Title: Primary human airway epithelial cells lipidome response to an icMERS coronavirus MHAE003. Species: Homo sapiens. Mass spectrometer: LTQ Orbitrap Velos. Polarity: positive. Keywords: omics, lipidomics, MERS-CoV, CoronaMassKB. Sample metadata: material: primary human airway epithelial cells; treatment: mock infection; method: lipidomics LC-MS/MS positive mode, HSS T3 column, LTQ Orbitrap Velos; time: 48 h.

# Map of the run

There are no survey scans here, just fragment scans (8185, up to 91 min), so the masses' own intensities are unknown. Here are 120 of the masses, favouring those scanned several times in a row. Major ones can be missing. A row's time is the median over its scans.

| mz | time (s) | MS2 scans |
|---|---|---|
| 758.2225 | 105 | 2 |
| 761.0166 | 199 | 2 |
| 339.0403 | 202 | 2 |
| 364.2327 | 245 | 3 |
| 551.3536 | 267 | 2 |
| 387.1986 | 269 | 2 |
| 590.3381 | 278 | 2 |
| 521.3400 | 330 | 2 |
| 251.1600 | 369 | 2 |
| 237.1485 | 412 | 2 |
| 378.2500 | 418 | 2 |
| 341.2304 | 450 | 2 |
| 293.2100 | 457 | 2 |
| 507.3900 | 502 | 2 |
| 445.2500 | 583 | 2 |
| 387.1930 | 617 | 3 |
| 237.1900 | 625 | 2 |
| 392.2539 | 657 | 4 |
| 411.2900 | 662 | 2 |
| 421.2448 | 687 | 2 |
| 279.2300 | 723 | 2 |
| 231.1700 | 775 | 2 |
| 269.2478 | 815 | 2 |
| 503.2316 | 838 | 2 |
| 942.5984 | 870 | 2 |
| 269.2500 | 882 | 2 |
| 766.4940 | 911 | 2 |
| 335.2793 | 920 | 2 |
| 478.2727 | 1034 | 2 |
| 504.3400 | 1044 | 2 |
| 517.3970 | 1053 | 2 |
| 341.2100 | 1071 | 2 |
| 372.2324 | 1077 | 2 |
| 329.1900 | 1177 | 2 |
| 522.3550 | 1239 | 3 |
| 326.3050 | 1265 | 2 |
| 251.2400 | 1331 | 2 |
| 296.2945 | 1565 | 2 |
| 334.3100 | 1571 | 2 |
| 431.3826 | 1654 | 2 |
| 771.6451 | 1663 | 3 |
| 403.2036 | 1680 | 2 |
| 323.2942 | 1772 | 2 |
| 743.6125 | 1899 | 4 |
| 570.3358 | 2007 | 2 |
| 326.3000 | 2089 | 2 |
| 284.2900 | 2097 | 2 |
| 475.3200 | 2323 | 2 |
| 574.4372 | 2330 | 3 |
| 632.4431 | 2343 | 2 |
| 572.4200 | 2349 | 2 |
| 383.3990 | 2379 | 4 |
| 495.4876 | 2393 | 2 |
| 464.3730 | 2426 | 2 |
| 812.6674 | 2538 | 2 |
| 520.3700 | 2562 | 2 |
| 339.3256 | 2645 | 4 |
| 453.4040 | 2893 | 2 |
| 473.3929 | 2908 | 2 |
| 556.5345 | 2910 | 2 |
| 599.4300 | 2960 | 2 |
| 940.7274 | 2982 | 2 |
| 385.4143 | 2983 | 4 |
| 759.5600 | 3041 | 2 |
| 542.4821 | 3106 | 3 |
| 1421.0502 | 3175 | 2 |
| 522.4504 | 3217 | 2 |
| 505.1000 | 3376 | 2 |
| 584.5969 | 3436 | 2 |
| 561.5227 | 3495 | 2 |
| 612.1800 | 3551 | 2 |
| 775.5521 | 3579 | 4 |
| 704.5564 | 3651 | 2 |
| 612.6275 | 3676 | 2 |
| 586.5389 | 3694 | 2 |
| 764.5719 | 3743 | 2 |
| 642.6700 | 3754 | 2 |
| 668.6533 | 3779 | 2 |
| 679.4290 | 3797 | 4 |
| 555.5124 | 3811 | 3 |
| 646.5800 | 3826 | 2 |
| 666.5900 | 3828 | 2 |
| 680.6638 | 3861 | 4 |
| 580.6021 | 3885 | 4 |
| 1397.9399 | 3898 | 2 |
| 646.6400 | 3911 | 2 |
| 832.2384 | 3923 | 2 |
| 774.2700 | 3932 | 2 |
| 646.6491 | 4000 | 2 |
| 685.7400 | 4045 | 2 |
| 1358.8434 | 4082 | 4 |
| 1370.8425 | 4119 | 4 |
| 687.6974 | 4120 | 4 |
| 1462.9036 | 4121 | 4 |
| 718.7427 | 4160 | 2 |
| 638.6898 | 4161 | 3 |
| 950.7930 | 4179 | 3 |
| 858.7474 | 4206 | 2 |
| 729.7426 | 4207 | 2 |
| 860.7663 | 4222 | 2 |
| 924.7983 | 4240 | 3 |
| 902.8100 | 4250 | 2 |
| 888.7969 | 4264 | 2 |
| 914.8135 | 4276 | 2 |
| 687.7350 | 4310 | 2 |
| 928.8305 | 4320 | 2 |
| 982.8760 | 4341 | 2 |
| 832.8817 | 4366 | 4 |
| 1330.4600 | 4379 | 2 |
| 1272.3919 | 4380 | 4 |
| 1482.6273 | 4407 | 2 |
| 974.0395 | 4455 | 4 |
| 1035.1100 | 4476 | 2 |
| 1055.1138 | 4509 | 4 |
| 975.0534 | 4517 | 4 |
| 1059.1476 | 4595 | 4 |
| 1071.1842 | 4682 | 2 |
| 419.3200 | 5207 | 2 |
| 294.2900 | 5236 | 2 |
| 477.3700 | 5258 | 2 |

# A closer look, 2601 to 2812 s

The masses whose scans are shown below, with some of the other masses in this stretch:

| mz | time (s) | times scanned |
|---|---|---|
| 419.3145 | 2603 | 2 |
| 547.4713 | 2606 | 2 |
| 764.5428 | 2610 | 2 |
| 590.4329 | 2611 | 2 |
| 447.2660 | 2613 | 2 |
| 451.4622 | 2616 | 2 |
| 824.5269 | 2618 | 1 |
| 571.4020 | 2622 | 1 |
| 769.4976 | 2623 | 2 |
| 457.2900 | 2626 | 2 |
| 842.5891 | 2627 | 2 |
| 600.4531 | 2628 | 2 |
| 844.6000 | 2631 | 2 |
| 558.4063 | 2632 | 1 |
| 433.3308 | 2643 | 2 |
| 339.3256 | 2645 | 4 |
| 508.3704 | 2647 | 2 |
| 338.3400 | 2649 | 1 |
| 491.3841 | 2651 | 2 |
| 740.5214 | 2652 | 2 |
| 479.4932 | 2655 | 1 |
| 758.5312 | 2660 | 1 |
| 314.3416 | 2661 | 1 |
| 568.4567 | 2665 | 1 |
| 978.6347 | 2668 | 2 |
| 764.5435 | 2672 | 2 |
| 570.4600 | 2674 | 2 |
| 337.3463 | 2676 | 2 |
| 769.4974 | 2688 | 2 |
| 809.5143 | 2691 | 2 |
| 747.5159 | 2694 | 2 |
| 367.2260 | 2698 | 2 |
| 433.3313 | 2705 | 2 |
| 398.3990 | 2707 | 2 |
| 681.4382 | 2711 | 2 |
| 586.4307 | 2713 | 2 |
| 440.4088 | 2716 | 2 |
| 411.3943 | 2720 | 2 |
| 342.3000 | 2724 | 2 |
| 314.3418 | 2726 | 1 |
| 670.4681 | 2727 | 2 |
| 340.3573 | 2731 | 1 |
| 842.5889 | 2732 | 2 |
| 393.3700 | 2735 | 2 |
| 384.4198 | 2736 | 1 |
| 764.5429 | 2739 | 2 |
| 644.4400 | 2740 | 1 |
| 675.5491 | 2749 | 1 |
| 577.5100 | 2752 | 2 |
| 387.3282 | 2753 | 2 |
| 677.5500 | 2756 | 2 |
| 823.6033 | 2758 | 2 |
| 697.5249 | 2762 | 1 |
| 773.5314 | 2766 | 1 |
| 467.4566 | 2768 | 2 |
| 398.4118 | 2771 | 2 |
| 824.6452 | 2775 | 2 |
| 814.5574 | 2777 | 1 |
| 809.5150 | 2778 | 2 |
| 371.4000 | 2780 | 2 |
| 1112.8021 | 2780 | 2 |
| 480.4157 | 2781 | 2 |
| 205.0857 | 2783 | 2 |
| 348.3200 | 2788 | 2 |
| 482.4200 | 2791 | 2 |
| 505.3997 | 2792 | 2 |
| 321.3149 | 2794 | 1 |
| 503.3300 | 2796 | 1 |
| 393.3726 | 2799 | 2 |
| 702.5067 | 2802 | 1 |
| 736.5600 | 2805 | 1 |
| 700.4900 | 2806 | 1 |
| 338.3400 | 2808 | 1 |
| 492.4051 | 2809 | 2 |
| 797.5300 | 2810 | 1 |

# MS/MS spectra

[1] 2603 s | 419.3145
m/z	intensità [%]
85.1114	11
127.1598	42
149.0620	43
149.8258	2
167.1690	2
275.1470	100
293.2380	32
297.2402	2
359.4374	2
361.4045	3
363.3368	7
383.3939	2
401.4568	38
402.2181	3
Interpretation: Ion formula C26H43O4+; adduct and structure open. This scan alone may not settle the call. Some main peaks are unassigned, so the spectrum may be mixed.

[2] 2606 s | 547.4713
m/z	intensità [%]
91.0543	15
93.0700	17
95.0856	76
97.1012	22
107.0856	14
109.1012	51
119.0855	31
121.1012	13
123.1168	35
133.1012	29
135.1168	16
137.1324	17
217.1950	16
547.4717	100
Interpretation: Tentative composition C35H63O4+.
Assigned peaks: m/z 91.0543 C7H7+; m/z 93.0700 C7H9+; m/z 95.0856 C7H11+; m/z 97.1012 C7H13+; m/z 107.0856 C8H11+; m/z 109.1012 C8H13+; m/z 119.0855 C9H11+; m/z 121.1012 C9H13+; m/z 123.1168 C9H15+; m/z 133.1012 C10H13+; m/z 135.1168 C10H15+; m/z 137.1324 C10H17+; m/z 217.1950 C16H25+; m/z 547.4717 C35H63O4+ precursor

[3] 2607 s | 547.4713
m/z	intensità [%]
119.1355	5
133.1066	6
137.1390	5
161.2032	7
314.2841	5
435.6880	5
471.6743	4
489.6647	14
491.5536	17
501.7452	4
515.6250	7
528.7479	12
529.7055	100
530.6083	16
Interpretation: Ion formula C35H63O4+; adduct and structure open. This scan alone may not settle the call. Some main peaks are unassigned, so the spectrum may be mixed.

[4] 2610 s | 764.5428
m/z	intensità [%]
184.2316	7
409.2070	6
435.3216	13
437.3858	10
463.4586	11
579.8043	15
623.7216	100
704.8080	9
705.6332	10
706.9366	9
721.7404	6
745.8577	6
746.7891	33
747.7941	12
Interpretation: Tentative composition C40H79NO10P+. Some main peaks are unassigned, so the spectrum may be mixed.

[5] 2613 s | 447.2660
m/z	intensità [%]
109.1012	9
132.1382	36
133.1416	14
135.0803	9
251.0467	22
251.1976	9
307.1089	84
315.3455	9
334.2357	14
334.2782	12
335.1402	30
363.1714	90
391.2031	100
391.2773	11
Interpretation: Likely formula C26H39O4P ([M+H]+, ion C26H40O4P+). Confidence 0.81.
Assigned peaks: m/z 109.1012 C8H13+; m/z 135.0803 C9H11O+; m/z 251.0467 C12H12O4P+ (C14H28 lost); m/z 307.1089 C16H20O4P+ (C10H20 lost); m/z 335.1402 C18H24O4P+ (C8H16 lost); m/z 363.1714 C20H28O4P+ (C6H12 lost); m/z 391.2031 C22H32O4P+ (C4H8 lost)

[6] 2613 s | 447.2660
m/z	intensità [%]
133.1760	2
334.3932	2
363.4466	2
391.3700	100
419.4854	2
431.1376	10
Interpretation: Tentative composition C26H40O4P+. This scan alone may not settle the call. Some main peaks are unassigned, so the spectrum may be mixed.

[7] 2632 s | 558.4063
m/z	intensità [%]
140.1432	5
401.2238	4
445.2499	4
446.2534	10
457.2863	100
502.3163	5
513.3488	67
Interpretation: Neutral losses: C2H7N to 513.3488. By mass alone: 140.1432 C9H18N+.

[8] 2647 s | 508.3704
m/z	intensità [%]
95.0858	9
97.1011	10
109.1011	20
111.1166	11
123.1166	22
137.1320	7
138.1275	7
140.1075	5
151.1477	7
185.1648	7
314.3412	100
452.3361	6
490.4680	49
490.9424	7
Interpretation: By mass alone: 151.1477 C11H19+, 140.1075 C8H14NO+, 138.1275 C9H16N+, 137.1320 C10H17+, 123.1166 C9H15+, 111.1166 C8H15+, 109.1011 C8H13+, 97.1011 C7H13+, 95.0858 C7H11+.

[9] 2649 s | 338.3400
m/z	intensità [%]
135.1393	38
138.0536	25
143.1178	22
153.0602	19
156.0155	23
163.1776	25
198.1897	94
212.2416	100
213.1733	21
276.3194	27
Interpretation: Tentative composition C22H44NO+. This scan alone may not settle the call. Some main peaks are unassigned, so the spectrum may be mixed.

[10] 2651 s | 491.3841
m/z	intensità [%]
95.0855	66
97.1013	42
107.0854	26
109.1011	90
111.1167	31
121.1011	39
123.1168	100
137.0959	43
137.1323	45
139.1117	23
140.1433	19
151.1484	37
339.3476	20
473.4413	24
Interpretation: Tentative formulas, best first: C29H51N2O4+, score 0.50. Assuming C29H51N2O4+: fragment formulas: 151.1484 C11H19+, 140.1433 C9H18N+, 139.1117 C9H15O+, 137.1323 C10H17+, 137.0959 C9H13O+, 123.1168 C9H15+, 121.1011 C9H13+, 111.1167 C8H15+, 109.1011 C8H13+, 107.0854 C8H11+, 97.1013 C7H13+, 95.0855 C7H11+.

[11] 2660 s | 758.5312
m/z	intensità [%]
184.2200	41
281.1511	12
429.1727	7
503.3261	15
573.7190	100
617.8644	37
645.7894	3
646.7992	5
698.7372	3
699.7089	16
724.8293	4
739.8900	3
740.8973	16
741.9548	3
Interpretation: Tentative composition C41H77NO9P+. Some main peaks are unassigned, so the spectrum may be mixed.

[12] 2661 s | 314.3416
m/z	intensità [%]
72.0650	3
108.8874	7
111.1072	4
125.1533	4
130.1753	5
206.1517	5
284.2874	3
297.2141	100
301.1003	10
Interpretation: Tentative composition C20H44NO+. This scan alone may not settle the call. Some main peaks are unassigned, so the spectrum may be mixed.

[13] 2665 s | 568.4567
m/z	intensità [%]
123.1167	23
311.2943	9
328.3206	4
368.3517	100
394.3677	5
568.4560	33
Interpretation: Likely formula C33H61NO6 ([M+H]+, ion C33H62NO6+). Confidence 0.83.
Chance of each structure for C33H61NO6 [M+H]+: CCCCCCCCCCCCCCCCCC(=O)OCCN1C(C)(C)CC(OC(=O)CCC(=O)O)CC1(C)C (in silico) 21%; something else 79%
Assigned peaks: m/z 123.1167 C9H15+; m/z 311.2943 C20H39O2+; m/z 368.3517 C23H46NO2+; m/z 394.3677 C25H48NO2+ (C8H14O4 lost); m/z 568.4560 C33H62NO6+ precursor

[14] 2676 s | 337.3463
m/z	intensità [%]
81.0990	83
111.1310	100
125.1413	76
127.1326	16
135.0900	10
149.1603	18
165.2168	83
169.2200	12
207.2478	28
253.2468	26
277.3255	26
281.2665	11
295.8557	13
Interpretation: Ion formula C23H45O+; adduct and structure open. This scan alone may not settle the call. Some main peaks are unassigned, so the spectrum may be mixed.

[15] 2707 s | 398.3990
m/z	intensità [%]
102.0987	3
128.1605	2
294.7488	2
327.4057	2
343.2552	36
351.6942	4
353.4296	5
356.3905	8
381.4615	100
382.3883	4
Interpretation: Tentative composition C25H52NO2+. Some main peaks are unassigned, so the spectrum may be mixed.

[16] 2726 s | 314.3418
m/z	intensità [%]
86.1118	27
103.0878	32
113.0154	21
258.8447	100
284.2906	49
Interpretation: Tentative composition C20H44NO+. This scan alone may not settle the call. Some main peaks are unassigned, so the spectrum may be mixed.

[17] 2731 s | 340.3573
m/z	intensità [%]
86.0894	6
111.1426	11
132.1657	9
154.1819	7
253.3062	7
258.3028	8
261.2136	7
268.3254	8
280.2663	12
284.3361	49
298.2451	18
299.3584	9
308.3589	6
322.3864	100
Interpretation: Tentative composition C22H46NO+. This scan alone may not settle the call. Some main peaks are unassigned, so the spectrum may be mixed.

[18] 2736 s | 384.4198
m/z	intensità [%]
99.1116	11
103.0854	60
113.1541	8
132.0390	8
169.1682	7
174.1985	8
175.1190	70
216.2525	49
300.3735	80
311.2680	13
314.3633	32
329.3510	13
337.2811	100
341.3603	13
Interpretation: Tentative composition C25H54NO+. This scan alone may not settle the call. Some main peaks are unassigned, so the spectrum may be mixed.

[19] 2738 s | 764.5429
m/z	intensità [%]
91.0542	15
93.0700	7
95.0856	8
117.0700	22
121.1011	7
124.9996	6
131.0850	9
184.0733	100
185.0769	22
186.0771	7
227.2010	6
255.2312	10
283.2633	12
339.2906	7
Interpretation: Tentatively the lipid PC 32:1;O2 (C40H78NO10P, [M+H]+). Confidence 0.58.
Assigned peaks: m/z 91.0542 C7H7+; m/z 93.0700 C7H9+; m/z 95.0856 C7H11+; m/z 117.0700 C9H9+; m/z 121.1011 C9H13+; m/z 124.9996 C2H6O4P+; m/z 131.0850 C10H11+; m/z 184.0733 C5H15NO4P+; m/z 227.2010 C14H27O2+; m/z 255.2312 C16H31O2+; m/z 283.2633 C18H35O2+; m/z 339.2906 C21H39O3+

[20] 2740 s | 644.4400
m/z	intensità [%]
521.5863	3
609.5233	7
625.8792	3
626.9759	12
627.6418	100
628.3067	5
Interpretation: Tentative composition C38H60NO7+. What was isolated is the M+2 isotope of that ion.

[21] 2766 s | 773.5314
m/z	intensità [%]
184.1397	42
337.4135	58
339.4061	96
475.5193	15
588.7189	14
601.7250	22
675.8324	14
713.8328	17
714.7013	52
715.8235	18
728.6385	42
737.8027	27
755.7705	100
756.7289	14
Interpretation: Tentative composition C42H78O10P+. Some main peaks are unassigned, so the spectrum may be mixed.

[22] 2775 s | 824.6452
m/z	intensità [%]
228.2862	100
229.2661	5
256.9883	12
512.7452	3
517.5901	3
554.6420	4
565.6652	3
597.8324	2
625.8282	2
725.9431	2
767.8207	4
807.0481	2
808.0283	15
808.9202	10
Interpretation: Tentative composition C44H90NO12+. This scan alone may not settle the call. Some main peaks are unassigned, so the spectrum may be mixed.

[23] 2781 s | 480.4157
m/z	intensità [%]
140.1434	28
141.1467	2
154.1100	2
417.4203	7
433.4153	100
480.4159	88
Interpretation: By mass alone: 140.1434 C9H18N+. Tentative formulas, best first: C28H54N3O3+, score 0.44; C26H59NO4P+, score 0.35.

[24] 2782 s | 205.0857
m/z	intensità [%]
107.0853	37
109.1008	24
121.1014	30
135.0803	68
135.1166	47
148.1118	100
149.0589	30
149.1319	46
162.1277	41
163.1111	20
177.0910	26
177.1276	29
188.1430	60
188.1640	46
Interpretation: Tentative composition C12H13O3+. This scan alone may not settle the call.

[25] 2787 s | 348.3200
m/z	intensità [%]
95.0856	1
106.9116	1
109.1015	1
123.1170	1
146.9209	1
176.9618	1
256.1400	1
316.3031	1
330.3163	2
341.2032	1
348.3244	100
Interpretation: By mass alone: 123.1170 C9H15+, 109.1015 C8H13+, 95.0856 C7H11+.

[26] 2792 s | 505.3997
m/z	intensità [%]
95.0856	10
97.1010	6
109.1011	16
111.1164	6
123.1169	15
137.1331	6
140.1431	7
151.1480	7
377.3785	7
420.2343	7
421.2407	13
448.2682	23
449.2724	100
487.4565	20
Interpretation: By mass alone: 151.1480 C11H19+, 140.1431 C9H18N+, 137.1331 C10H17+, 123.1169 C9H15+, 111.1164 C8H15+, 109.1011 C8H13+, 97.1010 C7H13+, 95.0856 C7H11+.

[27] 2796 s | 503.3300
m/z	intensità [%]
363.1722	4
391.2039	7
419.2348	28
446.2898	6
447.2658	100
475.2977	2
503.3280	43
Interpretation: Tentative formulas, best first: C37H43O+, score 0.24.

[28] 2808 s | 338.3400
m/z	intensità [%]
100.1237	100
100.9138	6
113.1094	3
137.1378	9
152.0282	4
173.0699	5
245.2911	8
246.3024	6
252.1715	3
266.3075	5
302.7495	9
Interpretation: Tentative formulas, best first: C22H44NO+, score 0.21.

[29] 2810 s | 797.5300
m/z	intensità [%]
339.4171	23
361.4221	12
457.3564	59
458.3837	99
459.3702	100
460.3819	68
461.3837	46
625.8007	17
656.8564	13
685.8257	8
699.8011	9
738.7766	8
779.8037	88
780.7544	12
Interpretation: Tentative composition C44H78O10P+.
Assigned peaks: m/z 459.3702 C26H51O6+; m/z 461.3837 C26H53O6+

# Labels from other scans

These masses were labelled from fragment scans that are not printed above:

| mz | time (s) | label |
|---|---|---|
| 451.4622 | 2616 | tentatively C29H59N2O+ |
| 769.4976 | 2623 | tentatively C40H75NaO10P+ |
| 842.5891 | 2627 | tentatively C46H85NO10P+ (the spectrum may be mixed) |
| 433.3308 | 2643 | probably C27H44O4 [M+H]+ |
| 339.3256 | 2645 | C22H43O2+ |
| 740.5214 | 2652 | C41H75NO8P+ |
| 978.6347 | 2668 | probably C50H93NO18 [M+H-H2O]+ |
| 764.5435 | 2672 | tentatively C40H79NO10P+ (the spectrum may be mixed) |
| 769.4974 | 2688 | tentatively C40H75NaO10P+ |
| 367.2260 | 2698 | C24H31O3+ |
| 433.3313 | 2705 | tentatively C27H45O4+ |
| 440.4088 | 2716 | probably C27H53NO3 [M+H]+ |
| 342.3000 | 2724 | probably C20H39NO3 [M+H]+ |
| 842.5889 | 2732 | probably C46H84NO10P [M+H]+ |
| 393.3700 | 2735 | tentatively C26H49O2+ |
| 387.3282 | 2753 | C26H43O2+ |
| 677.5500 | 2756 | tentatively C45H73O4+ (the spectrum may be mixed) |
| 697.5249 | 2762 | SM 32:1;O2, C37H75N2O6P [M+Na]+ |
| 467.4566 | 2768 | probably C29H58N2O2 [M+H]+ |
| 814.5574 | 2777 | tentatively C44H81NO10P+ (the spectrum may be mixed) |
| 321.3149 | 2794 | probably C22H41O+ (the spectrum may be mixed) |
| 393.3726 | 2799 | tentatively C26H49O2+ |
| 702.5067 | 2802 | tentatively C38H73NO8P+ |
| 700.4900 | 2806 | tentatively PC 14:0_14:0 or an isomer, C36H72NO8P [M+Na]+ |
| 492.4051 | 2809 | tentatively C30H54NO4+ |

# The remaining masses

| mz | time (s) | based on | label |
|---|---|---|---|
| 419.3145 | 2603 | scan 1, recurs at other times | probably C26H43O4+ (the spectrum may be mixed) (perhaps background, or a peak's tail) |
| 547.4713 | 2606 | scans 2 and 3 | tentatively C35H63O4+ |
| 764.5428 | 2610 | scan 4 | tentatively C40H79NO10P+ (the spectrum may be mixed) |
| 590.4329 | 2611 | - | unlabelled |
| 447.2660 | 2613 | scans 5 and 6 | probably C26H39O4P [M+H]+ |
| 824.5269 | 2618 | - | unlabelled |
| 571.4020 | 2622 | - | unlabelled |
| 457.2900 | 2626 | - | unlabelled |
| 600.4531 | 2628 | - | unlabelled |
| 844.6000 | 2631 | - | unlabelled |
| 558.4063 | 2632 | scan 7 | unlabelled |
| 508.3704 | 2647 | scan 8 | unlabelled |
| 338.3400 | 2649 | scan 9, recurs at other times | tentatively C22H44NO+ (the spectrum may be mixed) (perhaps background, or a peak's tail) |
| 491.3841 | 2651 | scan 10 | unlabelled |
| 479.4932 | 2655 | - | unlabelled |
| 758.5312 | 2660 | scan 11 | tentatively C41H77NO9P+ (the spectrum may be mixed) |
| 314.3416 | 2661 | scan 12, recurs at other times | tentatively C20H44NO+ (the spectrum may be mixed) (perhaps background, or a peak's tail) |
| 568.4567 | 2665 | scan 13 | probably C33H61NO6 [M+H]+ |
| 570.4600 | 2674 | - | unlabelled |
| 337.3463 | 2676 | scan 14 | probably C23H45O+ (the spectrum may be mixed) |
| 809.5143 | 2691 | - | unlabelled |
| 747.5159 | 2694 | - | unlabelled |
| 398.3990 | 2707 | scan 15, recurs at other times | tentatively C25H52NO2+ (the spectrum may be mixed) (perhaps background, or a peak's tail) |
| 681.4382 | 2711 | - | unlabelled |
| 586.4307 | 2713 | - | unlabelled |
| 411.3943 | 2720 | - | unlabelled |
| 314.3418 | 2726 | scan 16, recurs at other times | tentatively C20H44NO+ (the spectrum may be mixed) (perhaps background, or a peak's tail) |
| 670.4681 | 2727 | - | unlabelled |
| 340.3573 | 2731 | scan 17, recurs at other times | tentatively C22H46NO+ (the spectrum may be mixed) (perhaps background, or a peak's tail) |
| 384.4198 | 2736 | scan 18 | tentatively C25H54NO+ (the spectrum may be mixed) |
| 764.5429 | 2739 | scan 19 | tentatively PC 32:1;O2, C40H78NO10P [M+H]+ |
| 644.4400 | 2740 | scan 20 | perhaps an isotope peak of C38H60NO7+ |
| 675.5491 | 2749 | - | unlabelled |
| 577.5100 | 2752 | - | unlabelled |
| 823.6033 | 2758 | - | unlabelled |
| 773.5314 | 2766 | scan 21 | tentatively C42H78O10P+ (the spectrum may be mixed) |
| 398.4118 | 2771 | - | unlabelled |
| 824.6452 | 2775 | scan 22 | tentatively C44H90NO12+ (the spectrum may be mixed) |
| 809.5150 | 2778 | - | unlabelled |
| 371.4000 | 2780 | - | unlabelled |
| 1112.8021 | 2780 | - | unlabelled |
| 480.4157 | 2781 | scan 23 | unlabelled |
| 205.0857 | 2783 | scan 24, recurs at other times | tentatively C12H13O3+ (perhaps background, or a peak's tail) |
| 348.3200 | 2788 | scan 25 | unlabelled |
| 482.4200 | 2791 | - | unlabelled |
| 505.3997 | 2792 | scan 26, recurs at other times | unlabelled (perhaps background, or a peak's tail) |
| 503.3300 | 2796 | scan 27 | unlabelled |
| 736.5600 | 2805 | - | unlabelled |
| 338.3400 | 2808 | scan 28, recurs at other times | unlabelled (perhaps background, or a peak's tail) |
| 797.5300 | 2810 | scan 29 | tentatively C44H78O10P+ |